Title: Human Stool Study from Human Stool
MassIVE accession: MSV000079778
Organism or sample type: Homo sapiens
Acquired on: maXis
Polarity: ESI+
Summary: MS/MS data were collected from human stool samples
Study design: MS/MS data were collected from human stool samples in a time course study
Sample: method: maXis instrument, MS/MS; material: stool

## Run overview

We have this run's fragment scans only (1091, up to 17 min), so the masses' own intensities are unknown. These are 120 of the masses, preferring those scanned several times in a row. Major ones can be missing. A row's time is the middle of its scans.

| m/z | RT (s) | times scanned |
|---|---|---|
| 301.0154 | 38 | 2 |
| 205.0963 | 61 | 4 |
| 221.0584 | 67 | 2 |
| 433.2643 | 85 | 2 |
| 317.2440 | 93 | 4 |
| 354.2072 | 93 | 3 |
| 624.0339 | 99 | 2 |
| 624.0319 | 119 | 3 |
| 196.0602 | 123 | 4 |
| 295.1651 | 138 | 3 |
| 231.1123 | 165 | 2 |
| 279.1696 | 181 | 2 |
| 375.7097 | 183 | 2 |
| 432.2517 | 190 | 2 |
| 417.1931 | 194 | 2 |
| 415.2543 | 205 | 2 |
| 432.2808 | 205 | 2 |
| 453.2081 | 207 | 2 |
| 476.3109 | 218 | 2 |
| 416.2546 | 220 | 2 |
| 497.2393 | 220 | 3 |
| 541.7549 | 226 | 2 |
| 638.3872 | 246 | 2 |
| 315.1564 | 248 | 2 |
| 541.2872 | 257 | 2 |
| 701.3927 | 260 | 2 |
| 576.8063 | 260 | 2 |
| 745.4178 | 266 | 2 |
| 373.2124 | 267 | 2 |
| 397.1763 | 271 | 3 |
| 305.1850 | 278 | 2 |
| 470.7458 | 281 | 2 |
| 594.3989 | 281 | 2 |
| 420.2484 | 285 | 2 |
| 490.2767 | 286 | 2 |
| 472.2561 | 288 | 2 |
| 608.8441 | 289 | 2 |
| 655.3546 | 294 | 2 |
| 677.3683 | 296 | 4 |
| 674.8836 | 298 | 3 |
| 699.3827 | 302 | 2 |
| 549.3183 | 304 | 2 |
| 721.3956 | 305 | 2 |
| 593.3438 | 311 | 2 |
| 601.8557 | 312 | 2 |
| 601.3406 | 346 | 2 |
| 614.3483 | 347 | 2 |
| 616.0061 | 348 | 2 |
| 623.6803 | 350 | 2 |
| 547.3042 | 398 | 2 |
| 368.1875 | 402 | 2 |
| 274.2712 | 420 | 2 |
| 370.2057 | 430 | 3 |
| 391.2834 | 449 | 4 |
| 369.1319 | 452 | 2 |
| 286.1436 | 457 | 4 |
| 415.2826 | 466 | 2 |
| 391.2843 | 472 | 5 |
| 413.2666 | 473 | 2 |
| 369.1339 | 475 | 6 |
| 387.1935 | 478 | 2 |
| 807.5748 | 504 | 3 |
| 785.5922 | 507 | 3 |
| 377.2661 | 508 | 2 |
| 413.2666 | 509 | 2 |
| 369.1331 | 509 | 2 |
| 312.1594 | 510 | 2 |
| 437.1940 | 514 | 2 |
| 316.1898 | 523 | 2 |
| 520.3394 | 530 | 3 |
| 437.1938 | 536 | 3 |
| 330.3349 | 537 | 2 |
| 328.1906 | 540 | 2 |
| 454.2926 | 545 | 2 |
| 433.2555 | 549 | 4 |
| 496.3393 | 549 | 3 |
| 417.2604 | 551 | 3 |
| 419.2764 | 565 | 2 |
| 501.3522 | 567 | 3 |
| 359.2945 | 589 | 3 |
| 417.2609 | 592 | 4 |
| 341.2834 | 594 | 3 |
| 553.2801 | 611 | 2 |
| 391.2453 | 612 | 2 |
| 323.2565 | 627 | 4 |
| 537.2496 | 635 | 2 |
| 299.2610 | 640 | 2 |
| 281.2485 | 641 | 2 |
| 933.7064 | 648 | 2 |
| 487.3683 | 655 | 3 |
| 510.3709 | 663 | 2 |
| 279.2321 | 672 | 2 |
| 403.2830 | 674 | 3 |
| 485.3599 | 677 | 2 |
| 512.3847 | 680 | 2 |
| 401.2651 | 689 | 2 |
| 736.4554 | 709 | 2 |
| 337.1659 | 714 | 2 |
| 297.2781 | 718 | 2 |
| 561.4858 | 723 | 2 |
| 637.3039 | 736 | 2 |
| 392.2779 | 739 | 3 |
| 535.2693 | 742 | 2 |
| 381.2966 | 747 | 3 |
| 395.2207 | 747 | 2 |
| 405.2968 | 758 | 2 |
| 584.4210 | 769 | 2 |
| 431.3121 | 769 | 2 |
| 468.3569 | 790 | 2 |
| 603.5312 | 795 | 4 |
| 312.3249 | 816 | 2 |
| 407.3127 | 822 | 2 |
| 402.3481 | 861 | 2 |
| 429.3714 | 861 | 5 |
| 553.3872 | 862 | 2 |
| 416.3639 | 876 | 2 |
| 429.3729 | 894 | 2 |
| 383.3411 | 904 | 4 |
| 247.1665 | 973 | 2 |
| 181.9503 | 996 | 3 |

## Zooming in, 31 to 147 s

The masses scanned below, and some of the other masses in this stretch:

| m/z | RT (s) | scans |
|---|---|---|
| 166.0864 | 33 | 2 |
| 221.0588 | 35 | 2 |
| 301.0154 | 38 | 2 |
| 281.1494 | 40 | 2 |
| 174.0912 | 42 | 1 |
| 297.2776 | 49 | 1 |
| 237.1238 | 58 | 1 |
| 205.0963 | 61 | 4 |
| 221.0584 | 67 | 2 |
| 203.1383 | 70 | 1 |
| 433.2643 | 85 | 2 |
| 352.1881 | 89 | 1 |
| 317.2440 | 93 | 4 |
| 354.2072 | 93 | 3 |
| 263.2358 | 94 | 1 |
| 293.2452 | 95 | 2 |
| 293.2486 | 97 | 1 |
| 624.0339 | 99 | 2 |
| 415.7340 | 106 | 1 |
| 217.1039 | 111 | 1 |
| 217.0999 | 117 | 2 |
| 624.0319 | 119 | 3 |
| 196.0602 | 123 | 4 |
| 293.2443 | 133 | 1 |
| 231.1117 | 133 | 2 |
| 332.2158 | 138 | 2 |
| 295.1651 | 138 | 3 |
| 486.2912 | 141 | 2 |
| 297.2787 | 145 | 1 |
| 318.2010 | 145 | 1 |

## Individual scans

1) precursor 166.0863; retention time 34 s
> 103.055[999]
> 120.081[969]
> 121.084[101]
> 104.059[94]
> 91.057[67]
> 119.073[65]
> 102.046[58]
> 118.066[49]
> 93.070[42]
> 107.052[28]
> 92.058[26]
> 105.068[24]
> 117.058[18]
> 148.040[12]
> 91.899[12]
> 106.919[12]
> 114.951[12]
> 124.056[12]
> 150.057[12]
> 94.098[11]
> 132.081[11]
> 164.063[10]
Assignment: [M+H]+ of C9H11NO2; best candidate, uncertain: Phenylalanine, NC(Cc1ccccc1)C(=O)O.
Structure candidates for C9H11NO2 [M+H]+, most likely first:
  Phenylalanine, NC(Cc1ccccc1)C(=O)O (66%)
  not listed (34%)
Fragment ions:
  93.070: C7H9+ loss of C2H3NO2
  103.055: C8H7+ loss of CH5NO2
  118.066: C8H8N+ loss of CH4O2
  120.081: C8H10N+ loss of CH2O2

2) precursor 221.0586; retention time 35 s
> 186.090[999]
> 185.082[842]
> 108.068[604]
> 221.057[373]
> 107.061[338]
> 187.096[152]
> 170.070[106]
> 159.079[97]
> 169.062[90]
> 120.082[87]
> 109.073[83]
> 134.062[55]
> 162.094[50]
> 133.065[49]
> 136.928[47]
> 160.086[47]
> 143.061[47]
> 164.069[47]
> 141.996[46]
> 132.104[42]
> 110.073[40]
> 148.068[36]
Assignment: The ion is C10H10ClN4+.
Fragment ions:
  107.061: C6H7N2+
  143.061: C9H7N2+ loss of CH3ClN2
  160.086: C9H10N3+ loss of CClN
  170.070: C10H8N3+ loss of H2ClN
  185.082: C10H9N4+ loss of HCl
  221.057: C10H10ClN4+ (precursor)

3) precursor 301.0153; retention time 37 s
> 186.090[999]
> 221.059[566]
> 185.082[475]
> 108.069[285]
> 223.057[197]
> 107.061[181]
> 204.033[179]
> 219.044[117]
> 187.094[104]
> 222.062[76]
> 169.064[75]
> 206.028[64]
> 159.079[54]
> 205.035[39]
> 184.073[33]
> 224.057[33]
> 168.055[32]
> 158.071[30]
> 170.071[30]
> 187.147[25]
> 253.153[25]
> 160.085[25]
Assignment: Formula candidates: C10H10ClN4O3S+, score 0.10. Precursor loses SO3 to 221.059.

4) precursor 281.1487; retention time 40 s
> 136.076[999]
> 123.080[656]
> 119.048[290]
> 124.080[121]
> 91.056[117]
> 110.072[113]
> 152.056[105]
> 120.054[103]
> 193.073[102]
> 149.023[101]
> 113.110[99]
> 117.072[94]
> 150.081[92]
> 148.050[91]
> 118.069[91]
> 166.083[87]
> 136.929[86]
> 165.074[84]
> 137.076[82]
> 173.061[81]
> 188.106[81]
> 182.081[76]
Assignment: Likely formula C14H20N2O4 ([M+H]+, ion C14H21N2O4+). Class: Carboxylic acids and derivatives.
Fragment ions:
  119.048: C8H7O+
  123.080: C8H11O+
  136.076: C8H10NO+
  149.023: C8H5O3+
  173.061: C11H9O2+
  182.081: C9H12NO3+ loss of C5H9NO
  188.106: C12H14NO+ loss of C2H7NO3

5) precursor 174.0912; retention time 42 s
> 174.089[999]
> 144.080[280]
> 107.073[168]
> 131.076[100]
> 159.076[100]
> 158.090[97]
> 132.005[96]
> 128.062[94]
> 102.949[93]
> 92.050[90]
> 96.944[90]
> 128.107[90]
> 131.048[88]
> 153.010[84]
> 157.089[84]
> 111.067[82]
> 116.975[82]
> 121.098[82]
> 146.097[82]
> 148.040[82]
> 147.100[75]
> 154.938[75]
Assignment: Precursor loses CO to 146.097, CH2O to 144.080. Fragments with one fitting formula: 146.097 C10H12N+, 92.050 C6H6N+.

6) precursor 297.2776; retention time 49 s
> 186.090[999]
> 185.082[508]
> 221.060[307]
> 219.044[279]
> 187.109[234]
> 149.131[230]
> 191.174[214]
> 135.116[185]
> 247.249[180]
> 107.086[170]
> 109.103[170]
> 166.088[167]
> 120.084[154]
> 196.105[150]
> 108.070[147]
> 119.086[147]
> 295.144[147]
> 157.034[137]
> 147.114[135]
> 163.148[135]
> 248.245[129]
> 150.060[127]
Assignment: Tentative composition C19H37O2+. Some main peaks are unassigned, so the spectrum may be mixed.

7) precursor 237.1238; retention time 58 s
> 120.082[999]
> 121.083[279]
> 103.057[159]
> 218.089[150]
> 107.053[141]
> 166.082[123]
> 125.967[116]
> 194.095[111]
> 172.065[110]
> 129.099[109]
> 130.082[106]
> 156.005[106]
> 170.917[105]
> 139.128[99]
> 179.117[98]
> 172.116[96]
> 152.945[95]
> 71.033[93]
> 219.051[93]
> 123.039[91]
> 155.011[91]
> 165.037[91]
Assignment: Tentative composition C12H17N2O3+. Some main peaks are unassigned, so the spectrum may be mixed.

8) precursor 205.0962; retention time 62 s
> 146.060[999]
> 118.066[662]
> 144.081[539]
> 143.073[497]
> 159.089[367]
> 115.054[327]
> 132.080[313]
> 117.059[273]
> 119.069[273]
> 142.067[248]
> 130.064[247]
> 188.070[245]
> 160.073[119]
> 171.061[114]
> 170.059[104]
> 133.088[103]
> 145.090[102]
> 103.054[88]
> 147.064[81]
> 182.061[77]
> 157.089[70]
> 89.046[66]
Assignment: C11H12N2O2, [M+H]+: Tryptophan or an isomer (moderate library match). C(=O)(O)C(N)Cc1c[nH]c2ccccc12.
Fragment ions:
  115.054: C9H7+ loss of C2H6N2O2
  118.066: C8H8N+ loss of C3H5NO2
  130.064: C9H8N+ loss of C2H5NO2
  132.080: C9H10N+ loss of C2H3NO2
  144.081: C10H10N+ loss of CH3NO2
  146.060: C9H8NO+ loss of C2H5NO
  170.059: C11H8NO+ loss of H2O + NH3
  188.070: C11H10NO2+ loss of NH3

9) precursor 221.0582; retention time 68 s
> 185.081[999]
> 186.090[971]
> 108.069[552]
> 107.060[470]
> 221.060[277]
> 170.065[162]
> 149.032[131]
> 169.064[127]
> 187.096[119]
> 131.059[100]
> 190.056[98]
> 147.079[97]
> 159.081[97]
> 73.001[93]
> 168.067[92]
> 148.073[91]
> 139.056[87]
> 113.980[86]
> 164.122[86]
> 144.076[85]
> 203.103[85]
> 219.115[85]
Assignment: Likely formula C10H9ClN4 ([M+H]+, ion C10H10ClN4+).
Fragment ions:
  107.060: C6H7N2+
  131.059: C8H7N2+ loss of C2H3ClN2
  185.081: C10H9N4+ loss of HCl
  221.060: C10H10ClN4+ (precursor)

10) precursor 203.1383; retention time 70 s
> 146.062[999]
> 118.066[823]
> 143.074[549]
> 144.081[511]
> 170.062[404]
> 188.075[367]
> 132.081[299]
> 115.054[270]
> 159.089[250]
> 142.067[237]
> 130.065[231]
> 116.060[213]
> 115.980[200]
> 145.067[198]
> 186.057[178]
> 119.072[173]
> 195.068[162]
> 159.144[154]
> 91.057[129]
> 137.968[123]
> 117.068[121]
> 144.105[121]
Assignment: The ion is C9H19N2O3+. Some main peaks are unassigned, so the spectrum may be mixed.

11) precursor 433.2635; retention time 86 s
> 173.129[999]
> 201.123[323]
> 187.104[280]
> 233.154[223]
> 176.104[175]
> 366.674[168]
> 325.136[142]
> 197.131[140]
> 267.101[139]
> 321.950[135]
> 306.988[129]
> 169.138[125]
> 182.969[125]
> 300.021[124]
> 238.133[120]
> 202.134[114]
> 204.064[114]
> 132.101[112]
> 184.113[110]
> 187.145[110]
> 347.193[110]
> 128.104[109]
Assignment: Likely formula C19H36N4O7 ([M+H]+, ion C19H37N4O7+). This scan alone may not settle the call.
Fragment ions:
  132.101: C6H14NO2+
  173.129: C8H17N2O2+
  176.104: C6H14N3O3+
  184.113: C13H14N+
  187.145: C9H19N2O2+
  197.131: C15H17+
  201.123: C9H17N2O3+
  202.134: C12H16N3+
  204.064: C11H10NO3+
  233.154: C15H21O2+
  238.133: C15H16N3+
  347.193: C14H27N4O6+ loss of C5H10O

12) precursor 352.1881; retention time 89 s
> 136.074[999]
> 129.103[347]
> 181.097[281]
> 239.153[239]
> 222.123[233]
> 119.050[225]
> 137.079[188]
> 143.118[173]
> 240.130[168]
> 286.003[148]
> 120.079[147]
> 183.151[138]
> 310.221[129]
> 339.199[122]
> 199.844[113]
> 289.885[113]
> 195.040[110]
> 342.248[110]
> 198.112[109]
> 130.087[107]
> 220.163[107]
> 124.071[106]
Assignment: Tentative composition C17H26N3O5+. The call may need more than this one scan.
Fragment ions:
  119.050: C8H7O+
  129.103: C6H13N2O+
  130.087: C6H12NO2+
  136.074: C8H10NO+
  143.118: C7H15N2O+
  181.097: C9H13N2O2+
  195.040: C8H7N2O4+
  198.112: C10H16NO3+
  220.163: C9H22N3O3+
  222.123: C11H16N3O2+
  239.153: C16H19N2+

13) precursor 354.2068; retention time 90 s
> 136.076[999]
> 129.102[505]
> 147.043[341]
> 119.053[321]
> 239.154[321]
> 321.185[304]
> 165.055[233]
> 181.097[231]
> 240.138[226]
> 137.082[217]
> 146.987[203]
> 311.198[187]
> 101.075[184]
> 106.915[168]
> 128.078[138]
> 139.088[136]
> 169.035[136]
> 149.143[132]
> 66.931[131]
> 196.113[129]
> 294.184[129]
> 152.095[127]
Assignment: Tentative composition C22H28NO3+. Some main peaks are unassigned, so the spectrum may be mixed.

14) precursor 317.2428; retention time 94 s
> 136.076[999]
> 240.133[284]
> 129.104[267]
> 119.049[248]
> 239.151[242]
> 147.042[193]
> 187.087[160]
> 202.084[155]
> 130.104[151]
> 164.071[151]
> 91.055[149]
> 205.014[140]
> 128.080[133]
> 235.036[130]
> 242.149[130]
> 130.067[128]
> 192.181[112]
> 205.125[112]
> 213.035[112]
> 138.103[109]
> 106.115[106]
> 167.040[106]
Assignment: Formula candidates: C16H33N2O4+, score 0.08. Fragments with one fitting formula: 91.055 C7H7+.

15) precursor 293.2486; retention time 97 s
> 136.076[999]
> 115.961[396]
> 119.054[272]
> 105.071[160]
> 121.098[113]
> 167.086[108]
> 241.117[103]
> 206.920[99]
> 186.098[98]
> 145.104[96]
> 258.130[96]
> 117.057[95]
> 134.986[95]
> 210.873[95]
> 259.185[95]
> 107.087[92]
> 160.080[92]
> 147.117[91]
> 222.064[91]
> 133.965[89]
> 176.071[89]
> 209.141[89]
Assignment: Fragments with one fitting formula: 147.117 C11H15+, 105.071 C8H9+.

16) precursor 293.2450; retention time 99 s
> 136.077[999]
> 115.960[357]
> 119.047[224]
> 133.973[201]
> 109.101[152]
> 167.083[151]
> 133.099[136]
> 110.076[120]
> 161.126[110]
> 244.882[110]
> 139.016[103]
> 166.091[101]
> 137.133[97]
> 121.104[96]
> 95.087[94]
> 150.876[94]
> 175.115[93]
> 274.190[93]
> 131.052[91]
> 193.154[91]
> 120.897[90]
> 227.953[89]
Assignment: No confident match or formula.

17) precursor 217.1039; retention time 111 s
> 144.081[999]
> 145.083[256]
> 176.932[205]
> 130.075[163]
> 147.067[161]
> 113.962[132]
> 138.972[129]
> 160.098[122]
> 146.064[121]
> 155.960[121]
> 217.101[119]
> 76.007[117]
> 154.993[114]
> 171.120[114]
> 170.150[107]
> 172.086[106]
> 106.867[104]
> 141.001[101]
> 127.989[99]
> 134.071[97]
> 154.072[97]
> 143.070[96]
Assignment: Not annotated.

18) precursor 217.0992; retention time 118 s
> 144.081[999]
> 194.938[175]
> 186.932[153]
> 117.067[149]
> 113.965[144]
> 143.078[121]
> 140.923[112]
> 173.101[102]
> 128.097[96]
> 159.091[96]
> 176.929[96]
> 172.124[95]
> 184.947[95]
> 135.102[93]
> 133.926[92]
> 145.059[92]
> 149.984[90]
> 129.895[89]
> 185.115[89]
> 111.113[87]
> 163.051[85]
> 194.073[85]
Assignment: Not annotated.

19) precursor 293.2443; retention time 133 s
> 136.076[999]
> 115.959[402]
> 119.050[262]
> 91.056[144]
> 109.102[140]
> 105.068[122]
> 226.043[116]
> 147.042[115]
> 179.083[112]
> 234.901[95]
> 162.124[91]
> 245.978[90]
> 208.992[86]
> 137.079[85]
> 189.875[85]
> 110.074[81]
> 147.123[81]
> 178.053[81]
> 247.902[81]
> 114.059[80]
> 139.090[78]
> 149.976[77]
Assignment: Unassigned.

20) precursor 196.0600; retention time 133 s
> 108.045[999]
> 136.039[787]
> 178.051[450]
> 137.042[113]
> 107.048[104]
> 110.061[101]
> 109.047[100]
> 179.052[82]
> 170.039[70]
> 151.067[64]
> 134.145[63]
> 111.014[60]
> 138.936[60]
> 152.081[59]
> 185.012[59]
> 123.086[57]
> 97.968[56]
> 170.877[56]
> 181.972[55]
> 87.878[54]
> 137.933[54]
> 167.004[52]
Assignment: [M+H]+ of C9H9NO4; probably N-Acetyl Mesalazine, CC(=O)Nc1ccc(O)c(C(=O)O)c1 or a near isomer.
Structure candidates for C9H9NO4 [M+H]+, most likely first:
  N-Acetyl Mesalazine, CC(=O)Nc1ccc(O)c(C(=O)O)c1 (46%)
  not listed (54%)
Fragment ions:
  107.048: C7H7O+ loss of C2H3NO3
  108.045: C6H6NO+ loss of C3H4O3
  136.039: C7H6NO2+ loss of C2H4O2
  178.051: C9H8NO3+ loss of H2O

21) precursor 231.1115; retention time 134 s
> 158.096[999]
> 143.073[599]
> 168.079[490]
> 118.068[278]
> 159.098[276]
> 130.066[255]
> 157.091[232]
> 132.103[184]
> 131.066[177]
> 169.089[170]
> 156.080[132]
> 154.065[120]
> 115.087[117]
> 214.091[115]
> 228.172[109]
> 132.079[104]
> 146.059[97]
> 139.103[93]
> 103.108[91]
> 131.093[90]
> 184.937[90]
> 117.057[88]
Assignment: Likely Tetrahydroharman-3-carboxylic acid, CC1NC(C(=O)O)Cc2c1[nH]c1ccccc21 (C13H14N2O2, [M+H]+). Class: Harmala alkaloids. This scan alone may not settle the call.
Structure candidates for C13H14N2O2 [M+H]+, most likely first:
  Tetrahydroharman-3-carboxylic acid, CC1NC(C(=O)O)Cc2c1[nH]c1ccccc21 (80%)
  not listed (20%)
Fragment ions:
  115.087: C5H11N2O+
  130.066: C9H8N+ indolylmethyl (quinolinium)
  146.059: C9H8NO+ loss of C4H7NO
  154.065: C11H8N+ loss of C2H7NO2
  156.080: C11H10N+ loss of C2H5NO2
  158.096: C11H12N+ loss of C2H3NO2

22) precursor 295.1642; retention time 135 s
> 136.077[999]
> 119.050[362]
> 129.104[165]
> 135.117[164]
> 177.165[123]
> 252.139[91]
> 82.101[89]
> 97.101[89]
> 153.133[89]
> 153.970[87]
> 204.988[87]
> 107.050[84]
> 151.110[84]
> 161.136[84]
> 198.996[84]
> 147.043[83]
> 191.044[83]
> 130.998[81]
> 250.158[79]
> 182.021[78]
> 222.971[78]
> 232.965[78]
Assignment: Tentatively H-Tyr-Ile-OH, CCC(C)C(NC(=O)C(N)Cc1ccc(O)cc1)C(=O)O or a related isomer (C15H22N2O4, [M+H]+).
Fragment ions:
  97.101: C7H13+
  107.050: C7H7O+
  119.050: C8H7O+
  135.117: C10H15+
  136.077: C8H10NO+
  147.043: C9H7O2+
  151.110: C10H15O+
  177.165: C13H21+

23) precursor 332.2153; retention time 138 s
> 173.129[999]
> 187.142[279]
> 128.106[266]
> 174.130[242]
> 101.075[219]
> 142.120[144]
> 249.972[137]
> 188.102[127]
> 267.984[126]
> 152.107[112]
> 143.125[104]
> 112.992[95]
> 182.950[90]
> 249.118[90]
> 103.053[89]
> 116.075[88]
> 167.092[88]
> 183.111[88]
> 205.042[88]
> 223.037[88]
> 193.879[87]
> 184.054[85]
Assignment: Likely formula C15H29N3O5 ([M+H]+, ion C15H30N3O5+). This scan alone may not settle the call.
Fragment ions:
  103.053: C8H7+
  128.106: C7H14NO+
  152.107: C9H14NO+
  167.092: C6H15O5+
  173.129: C8H17N2O2+
  183.111: C9H15N2O2+
  188.102: C7H14N3O3+

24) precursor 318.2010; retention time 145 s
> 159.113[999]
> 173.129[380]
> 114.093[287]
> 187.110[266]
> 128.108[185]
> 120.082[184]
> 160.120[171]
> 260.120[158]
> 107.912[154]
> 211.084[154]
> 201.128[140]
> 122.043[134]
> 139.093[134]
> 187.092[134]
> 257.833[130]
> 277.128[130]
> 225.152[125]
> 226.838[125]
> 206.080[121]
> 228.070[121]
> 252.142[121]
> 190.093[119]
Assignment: Tentative composition C14H28N3O5+. This scan alone may not settle the call. Some main peaks are unassigned, so the spectrum may be mixed.

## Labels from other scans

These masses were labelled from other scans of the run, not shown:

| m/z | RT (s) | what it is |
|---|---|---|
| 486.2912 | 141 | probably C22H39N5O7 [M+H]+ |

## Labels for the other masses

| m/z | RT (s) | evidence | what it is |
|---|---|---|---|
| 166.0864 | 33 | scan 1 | tentatively Phenylalanine, C9H11NO2 [M+H]+ |
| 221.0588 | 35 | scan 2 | C10H10ClN4+ |
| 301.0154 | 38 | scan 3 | unknown |
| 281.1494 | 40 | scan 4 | probably C14H20N2O4 [M+H]+ |
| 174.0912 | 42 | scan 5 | unknown |
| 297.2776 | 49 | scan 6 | tentatively C19H37O2+ (the spectrum may be mixed) |
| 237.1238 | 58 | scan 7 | tentatively C12H17N2O3+ (the spectrum may be mixed) |
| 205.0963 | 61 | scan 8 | tentatively Tryptophan or an isomer, C11H12N2O2 [M+H]+ |
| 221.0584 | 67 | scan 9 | probably C10H9ClN4 [M+H]+ |
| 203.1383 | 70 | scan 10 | probably C9H19N2O3+ (the spectrum may be mixed) |
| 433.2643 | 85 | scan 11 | probably C19H36N4O7 [M+H]+ |
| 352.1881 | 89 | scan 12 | tentatively C17H26N3O5+ |
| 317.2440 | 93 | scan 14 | unknown |
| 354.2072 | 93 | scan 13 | tentatively C22H28NO3+ (the spectrum may be mixed) |
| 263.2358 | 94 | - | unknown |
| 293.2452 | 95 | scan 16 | unknown |
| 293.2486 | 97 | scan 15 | unknown |
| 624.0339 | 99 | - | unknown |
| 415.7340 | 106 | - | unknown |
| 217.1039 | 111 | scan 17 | unknown |
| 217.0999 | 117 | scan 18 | unknown |
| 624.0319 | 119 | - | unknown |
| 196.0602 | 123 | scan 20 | likely N-Acetyl Mesalazine or an isomer, C9H9NO4 [M+H]+ |
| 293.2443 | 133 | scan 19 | unknown |
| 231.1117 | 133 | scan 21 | likely Tetrahydroharman-3-carboxylic acid, C13H14N2O2 [M+H]+ |
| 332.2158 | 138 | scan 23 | probably C15H29N3O5 [M+H]+ |
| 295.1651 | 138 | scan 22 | tentatively H-Tyr-Ile-OH or an isomer, C15H22N2O4 [M+H]+ |
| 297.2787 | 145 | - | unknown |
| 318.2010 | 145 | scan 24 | tentatively C14H28N3O5+ (the spectrum may be mixed) |